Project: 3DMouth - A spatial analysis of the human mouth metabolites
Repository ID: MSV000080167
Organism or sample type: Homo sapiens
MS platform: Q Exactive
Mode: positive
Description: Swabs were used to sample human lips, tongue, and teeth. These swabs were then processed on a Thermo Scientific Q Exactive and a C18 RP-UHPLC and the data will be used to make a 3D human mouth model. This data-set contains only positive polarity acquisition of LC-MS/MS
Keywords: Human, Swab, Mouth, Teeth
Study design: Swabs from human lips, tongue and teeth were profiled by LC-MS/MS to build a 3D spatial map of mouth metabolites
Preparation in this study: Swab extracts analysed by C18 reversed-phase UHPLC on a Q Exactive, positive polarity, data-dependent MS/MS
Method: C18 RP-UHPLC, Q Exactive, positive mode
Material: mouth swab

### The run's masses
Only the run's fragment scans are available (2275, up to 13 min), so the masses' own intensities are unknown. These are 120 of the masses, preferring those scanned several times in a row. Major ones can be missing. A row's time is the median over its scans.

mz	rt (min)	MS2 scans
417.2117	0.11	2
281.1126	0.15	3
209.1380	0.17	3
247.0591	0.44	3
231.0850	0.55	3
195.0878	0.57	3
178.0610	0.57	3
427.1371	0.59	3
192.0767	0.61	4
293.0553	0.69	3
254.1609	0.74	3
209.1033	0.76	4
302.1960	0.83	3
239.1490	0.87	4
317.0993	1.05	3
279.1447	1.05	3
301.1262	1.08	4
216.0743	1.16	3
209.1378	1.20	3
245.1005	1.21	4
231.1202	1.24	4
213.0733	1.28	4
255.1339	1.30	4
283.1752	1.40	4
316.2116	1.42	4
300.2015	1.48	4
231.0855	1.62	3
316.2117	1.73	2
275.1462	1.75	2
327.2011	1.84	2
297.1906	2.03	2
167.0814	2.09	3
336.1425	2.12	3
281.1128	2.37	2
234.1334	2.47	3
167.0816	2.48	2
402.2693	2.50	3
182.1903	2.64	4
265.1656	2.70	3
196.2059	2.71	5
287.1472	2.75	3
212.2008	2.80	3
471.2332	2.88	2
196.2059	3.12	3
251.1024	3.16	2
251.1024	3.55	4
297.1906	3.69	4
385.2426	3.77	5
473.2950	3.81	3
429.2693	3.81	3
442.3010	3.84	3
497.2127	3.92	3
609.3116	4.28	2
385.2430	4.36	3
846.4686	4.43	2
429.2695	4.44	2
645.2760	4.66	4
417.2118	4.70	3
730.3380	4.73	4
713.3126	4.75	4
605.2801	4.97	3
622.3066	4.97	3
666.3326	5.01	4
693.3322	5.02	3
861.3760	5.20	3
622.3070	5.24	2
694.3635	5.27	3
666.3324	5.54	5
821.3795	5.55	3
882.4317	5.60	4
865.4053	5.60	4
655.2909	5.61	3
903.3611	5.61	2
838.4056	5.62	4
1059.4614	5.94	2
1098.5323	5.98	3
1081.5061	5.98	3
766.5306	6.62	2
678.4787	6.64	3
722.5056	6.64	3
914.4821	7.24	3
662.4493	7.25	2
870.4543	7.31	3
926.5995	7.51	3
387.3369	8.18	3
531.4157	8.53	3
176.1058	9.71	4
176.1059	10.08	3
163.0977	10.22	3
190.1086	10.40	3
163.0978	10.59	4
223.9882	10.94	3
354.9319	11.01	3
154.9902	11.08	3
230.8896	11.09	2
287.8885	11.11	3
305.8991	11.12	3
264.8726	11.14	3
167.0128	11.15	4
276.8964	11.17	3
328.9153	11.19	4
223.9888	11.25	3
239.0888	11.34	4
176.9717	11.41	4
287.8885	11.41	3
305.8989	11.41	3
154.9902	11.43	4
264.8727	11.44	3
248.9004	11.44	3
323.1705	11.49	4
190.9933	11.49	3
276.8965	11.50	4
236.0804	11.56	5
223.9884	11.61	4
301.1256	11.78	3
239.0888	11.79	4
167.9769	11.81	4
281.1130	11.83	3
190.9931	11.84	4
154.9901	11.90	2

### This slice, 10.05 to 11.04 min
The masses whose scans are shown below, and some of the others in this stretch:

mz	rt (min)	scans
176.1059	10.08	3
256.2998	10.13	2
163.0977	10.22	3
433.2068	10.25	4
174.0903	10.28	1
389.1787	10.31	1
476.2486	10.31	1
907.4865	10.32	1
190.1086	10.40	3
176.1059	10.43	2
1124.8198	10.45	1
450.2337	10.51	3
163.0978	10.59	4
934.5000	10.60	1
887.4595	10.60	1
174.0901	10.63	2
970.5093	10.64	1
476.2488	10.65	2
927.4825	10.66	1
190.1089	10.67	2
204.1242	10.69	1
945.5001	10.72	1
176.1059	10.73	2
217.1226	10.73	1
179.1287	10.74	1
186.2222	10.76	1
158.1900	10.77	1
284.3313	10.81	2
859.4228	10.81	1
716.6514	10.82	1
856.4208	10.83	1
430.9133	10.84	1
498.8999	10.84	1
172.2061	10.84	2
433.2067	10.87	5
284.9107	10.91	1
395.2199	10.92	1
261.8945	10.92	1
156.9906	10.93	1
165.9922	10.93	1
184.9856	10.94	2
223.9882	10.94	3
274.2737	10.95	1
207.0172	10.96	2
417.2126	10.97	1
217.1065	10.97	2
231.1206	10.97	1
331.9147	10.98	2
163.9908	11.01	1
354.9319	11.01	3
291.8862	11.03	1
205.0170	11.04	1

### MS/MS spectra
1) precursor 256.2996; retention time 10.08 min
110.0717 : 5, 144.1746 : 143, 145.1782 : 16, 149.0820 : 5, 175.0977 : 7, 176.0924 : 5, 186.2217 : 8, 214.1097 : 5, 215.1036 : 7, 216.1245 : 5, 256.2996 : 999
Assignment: Ion formula C17H38N+; adduct and structure open. This scan alone may not settle the call.

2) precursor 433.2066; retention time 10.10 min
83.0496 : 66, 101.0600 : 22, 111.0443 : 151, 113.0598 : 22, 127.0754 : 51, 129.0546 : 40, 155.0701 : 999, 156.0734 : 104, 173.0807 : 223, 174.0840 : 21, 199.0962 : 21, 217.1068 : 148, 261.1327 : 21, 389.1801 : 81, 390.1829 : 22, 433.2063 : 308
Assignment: Assigned ions: 389.1801 C18H29O9+, 217.1068 C10H17O5+, 111.0443 C6H7O2+, 83.0496 C5H7O+. [M+H]+ of C20H32O10; best candidate, uncertain: 1,4,7,14,17,20-hexaoxacyclohexacosane-8,13,21,26-tetrone, O=C1CCCCC(=O)OCCOCCOC(=O)CCCCC(=O)OCCOCCO1.
Ranked candidates for C20H32O10 [M+H]+:
- 1,4,7,14,17,20-hexaoxacyclohexacosane-8,13,21,26-tetrone, O=C1CCCCC(=O)OCCOCCOC(=O)CCCCC(=O)OCCOCCO1 0.67
- something else 0.33

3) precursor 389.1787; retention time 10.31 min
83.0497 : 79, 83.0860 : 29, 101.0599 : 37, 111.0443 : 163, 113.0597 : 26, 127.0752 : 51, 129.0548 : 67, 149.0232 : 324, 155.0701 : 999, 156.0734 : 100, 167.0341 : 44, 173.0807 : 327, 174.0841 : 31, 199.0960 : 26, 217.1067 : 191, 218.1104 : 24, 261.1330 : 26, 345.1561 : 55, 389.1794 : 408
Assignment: [M+H]+ of C18H28O9; best candidate, uncertain: 1,4,7,14,17-pentaoxacyclotricosane-8,13,18,23-tetrone, O=C1CCCCC(=O)OCCOC(=O)CCCCC(=O)OCCOCCO1.
Ranked candidates for C18H28O9 [M+H]+:
- 1,4,7,14,17-pentaoxacyclotricosane-8,13,18,23-tetrone, O=C1CCCCC(=O)OCCOC(=O)CCCCC(=O)OCCOCCO1 0.65
- something else 0.35

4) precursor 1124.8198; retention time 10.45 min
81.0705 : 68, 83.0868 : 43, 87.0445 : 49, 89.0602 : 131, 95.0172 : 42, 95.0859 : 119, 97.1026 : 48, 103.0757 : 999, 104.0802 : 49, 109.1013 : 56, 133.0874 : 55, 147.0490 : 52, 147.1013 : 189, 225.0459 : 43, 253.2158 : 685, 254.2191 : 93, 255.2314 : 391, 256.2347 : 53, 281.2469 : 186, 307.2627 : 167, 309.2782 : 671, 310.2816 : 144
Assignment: By mass alone: 95.0859 C7H11+, 89.0602 C4H9O2+, 81.0705 C6H9+.

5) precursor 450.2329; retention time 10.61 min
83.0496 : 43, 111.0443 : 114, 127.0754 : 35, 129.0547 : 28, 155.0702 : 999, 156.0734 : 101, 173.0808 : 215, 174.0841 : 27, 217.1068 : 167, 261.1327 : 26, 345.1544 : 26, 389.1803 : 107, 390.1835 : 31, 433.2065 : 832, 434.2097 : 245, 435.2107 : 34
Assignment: Mass differences fit NH3 to 433.2065. Likely 1,4,7,14,17,20-hexaoxacyclohexacosane-8,13,21,26-tetrone, O=C1CCCCC(=O)OCCOCCOC(=O)CCCCC(=O)OCCOCCO1 (C20H32O10, [M+NH4]+).
Ranked candidates for C20H32O10 [M+NH4]+:
- 1,4,7,14,17,20-hexaoxacyclohexacosane-8,13,21,26-tetrone, O=C1CCCCC(=O)OCCOCCOC(=O)CCCCC(=O)OCCOCCO1 0.74
- something else 0.26

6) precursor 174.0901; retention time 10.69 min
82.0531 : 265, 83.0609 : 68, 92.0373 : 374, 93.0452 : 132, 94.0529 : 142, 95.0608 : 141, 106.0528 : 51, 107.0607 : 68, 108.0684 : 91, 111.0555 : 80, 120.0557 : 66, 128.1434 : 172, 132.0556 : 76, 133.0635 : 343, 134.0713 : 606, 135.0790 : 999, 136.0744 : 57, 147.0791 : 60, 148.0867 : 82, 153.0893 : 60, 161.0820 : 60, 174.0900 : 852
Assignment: Unknown.

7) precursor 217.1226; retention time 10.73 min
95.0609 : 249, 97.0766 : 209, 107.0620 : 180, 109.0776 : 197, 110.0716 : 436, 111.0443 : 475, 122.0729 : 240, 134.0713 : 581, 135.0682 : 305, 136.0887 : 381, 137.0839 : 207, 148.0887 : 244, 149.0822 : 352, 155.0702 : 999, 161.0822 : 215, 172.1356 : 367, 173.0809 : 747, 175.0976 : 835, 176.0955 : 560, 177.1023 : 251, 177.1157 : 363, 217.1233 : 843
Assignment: By mass alone: 109.0776 C6H9N2+, 97.0766 C5H9N2+, 95.0609 C5H7N2+.

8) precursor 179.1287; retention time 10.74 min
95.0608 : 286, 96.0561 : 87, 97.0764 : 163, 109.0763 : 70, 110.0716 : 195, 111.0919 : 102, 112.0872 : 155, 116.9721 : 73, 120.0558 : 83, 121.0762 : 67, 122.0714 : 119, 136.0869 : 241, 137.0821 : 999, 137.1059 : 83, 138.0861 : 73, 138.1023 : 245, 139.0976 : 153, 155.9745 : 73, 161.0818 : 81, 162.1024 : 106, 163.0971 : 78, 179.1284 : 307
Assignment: Mass differences fit NH3 to 162.1024, C3H6 to 137.0821. Ion formula C9H15N4+; adduct and structure open. This scan alone may not settle the call.

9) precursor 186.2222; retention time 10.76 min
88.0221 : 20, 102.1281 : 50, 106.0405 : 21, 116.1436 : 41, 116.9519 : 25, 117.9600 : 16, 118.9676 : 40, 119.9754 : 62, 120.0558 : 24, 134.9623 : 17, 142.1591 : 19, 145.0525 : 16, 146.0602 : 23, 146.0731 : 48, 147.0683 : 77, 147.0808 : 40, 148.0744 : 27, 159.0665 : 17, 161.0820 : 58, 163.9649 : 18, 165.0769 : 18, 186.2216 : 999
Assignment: Fragment formulas: 142.1591 C9H20N+, 116.1436 C7H18N+, 102.1281 C6H16N+. Tentative composition C12H28N+.

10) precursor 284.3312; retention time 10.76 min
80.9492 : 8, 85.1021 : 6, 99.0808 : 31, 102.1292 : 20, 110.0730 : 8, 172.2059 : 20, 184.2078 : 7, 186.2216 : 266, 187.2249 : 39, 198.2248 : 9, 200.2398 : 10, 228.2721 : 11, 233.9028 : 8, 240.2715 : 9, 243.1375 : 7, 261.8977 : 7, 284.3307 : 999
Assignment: Tentative composition C19H42N+.

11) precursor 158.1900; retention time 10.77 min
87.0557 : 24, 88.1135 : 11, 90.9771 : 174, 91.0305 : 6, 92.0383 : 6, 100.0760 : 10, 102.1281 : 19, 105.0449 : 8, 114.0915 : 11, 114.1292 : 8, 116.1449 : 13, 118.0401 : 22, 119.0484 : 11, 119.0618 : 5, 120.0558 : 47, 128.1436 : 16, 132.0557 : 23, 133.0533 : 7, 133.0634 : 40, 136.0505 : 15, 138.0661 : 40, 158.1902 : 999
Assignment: Likely inorganic or metal-containing ion. This scan alone may not settle the call.

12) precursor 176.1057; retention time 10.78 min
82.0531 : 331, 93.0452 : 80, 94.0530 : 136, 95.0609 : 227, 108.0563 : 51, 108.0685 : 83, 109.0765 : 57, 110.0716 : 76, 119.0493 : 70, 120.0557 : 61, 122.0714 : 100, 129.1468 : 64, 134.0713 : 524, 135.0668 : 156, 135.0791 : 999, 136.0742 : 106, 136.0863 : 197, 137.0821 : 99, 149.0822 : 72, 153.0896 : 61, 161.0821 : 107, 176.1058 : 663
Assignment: Tentative composition C11H14NO+. This scan alone may not settle the call.

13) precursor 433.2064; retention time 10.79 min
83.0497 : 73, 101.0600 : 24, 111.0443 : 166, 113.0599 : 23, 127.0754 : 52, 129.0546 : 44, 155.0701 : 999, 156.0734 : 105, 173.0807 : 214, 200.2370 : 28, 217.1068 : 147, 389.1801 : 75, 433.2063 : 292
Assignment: [M+H]+ of C20H32O10; best candidate, uncertain: 1,4,7,14,17,20-hexaoxacyclohexacosane-8,13,21,26-tetrone, O=C1CCCCC(=O)OCCOCCOC(=O)CCCCC(=O)OCCOCCO1.
Ranked candidates for C20H32O10 [M+H]+:
- 1,4,7,14,17,20-hexaoxacyclohexacosane-8,13,21,26-tetrone, O=C1CCCCC(=O)OCCOCCOC(=O)CCCCC(=O)OCCOCCO1 0.67
- something else 0.33

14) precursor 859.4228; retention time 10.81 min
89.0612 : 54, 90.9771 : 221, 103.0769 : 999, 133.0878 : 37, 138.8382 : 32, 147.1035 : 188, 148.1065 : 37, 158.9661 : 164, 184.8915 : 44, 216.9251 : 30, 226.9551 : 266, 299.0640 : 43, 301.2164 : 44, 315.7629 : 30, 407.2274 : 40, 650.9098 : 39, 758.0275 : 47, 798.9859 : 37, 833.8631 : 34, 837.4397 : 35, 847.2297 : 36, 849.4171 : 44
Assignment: By mass alone: 103.0769 C5H11O2+, 89.0612 C4H9O2+.

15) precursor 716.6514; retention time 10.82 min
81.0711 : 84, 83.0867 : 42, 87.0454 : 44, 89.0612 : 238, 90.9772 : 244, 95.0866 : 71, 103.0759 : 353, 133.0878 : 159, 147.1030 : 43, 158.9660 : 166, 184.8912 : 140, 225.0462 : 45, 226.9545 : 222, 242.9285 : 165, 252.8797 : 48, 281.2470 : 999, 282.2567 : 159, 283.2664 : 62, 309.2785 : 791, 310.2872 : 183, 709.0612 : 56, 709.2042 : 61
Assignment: By mass alone: 95.0866 C7H11+, 89.0612 C4H9O2+, 81.0711 C6H9+.

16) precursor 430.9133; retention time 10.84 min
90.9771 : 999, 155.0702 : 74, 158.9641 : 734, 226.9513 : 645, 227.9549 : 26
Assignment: Likely salt cluster ion.

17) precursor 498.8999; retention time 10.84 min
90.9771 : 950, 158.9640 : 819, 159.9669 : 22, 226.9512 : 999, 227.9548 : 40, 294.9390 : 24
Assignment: Likely salt cluster ion.

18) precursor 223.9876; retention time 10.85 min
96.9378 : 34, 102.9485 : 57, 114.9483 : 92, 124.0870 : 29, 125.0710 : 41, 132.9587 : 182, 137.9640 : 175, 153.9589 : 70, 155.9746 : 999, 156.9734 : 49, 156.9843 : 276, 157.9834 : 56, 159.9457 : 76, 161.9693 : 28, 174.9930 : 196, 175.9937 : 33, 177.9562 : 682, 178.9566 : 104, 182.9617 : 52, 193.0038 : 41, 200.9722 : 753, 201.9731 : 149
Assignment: Likely inorganic or metal-containing ion.

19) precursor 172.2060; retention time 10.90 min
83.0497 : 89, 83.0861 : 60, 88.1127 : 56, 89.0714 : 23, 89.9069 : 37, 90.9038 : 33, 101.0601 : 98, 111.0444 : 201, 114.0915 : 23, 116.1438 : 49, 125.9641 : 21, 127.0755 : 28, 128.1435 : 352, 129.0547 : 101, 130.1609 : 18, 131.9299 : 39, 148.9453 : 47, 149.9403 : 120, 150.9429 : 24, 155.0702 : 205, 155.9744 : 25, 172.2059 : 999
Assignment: Mass differences fit C4H8 to 116.1438. Tentative composition C11H26N+. This scan alone may not settle the call.

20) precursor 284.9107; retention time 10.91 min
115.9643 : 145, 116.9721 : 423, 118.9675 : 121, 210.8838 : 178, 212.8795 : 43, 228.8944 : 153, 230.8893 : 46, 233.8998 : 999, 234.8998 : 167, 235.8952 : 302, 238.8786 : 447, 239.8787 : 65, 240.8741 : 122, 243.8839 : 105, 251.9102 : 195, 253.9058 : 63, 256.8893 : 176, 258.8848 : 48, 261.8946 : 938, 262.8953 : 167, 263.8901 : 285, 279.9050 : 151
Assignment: Likely inorganic or metal-containing ion.

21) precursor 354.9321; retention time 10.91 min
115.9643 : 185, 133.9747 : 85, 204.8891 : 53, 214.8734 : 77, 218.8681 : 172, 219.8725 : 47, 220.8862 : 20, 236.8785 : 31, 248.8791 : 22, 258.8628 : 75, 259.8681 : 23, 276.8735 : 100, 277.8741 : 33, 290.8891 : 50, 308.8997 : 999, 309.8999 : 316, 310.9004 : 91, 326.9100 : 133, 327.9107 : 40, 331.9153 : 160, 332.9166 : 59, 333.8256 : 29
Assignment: Likely inorganic or metal-containing ion.

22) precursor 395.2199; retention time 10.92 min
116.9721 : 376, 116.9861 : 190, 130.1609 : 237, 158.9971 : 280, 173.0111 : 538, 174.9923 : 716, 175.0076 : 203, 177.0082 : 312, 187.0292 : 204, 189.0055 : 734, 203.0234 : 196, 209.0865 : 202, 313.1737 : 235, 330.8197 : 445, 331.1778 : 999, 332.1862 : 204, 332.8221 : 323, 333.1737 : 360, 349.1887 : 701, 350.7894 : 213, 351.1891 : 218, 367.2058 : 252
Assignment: By mass alone: 130.1609 C8H20N+.

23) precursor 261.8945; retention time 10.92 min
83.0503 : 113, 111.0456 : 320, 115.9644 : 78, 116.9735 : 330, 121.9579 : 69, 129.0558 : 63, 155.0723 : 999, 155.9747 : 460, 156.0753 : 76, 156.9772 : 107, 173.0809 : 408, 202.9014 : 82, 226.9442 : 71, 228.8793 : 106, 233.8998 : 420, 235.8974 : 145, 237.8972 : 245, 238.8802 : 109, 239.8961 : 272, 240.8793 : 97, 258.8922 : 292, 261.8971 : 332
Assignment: Likely inorganic or metal-containing ion.

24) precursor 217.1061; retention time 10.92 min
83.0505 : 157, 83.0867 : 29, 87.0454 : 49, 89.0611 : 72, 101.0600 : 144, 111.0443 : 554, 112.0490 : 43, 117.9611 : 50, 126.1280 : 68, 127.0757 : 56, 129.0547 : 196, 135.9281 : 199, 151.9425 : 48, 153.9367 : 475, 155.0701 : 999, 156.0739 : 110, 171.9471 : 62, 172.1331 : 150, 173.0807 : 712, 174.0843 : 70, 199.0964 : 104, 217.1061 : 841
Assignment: Mass differences fit H2O to 199.0964. Tentative composition C10H17O5+. May be an in-source fragment.

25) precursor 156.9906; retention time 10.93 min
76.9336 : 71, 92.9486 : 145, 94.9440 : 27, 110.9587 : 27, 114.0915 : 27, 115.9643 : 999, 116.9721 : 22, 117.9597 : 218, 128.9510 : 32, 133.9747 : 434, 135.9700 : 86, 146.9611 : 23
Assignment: Likely inorganic or metal-containing ion.

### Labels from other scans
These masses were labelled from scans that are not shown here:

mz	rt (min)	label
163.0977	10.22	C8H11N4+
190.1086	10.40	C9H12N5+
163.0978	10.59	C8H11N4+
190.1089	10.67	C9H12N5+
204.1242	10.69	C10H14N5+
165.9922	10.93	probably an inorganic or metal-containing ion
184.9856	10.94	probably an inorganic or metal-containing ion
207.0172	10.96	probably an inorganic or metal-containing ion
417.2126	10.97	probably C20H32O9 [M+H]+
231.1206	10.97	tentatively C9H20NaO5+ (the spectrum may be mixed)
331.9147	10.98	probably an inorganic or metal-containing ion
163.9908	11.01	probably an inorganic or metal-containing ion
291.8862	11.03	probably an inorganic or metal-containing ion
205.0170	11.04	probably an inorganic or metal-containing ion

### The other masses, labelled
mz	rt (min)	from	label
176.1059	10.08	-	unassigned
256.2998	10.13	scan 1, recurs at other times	probably C17H38N+ (perhaps background, or a peak's tail)
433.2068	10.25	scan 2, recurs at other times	tentatively 1,4,7,14,17,20-hexaoxacyclohexacosane-8,13,21,26-tetrone, C20H32O10 [M+H]+, usually a lab contaminant (perhaps background, or a peak's tail)
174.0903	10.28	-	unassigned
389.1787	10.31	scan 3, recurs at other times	tentatively 1,4,7,14,17-pentaoxacyclotricosane-8,13,18,23-tetrone, C18H28O9 [M+H]+, usually a lab contaminant (perhaps background, or a peak's tail)
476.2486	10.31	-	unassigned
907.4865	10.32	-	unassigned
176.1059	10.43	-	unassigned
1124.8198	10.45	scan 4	unassigned
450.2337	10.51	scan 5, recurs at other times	likely 1,4,7,14,17,20-hexaoxacyclohexacosane-8,13,21,26-tetrone, C20H32O10 [M+NH4]+, usually a lab contaminant (perhaps background, or a peak's tail)
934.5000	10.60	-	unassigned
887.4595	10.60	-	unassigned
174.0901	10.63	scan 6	unassigned
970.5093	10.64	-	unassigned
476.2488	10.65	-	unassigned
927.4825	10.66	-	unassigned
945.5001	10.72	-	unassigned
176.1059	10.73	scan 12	tentatively C11H14NO+
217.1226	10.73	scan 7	unassigned
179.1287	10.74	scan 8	probably C9H15N4+
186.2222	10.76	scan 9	tentatively C12H28N+
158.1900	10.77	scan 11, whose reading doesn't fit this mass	unassigned
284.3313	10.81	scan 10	tentatively C19H42N+
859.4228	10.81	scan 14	unassigned
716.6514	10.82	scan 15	unassigned
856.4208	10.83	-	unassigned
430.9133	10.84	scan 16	probably a salt cluster ion
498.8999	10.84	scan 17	probably a salt cluster ion
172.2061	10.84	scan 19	tentatively C11H26N+
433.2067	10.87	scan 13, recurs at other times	tentatively 1,4,7,14,17,20-hexaoxacyclohexacosane-8,13,21,26-tetrone, C20H32O10 [M+H]+, usually a lab contaminant (perhaps background, or a peak's tail)
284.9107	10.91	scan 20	probably an inorganic or metal-containing ion
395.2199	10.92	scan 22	unassigned
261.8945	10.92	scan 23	probably an inorganic or metal-containing ion
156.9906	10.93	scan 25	probably an inorganic or metal-containing ion
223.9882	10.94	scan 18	probably an inorganic or metal-containing ion
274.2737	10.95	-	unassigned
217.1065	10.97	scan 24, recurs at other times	tentatively C10H17O5+ (perhaps background, or a peak's tail)
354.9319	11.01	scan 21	probably an inorganic or metal-containing ion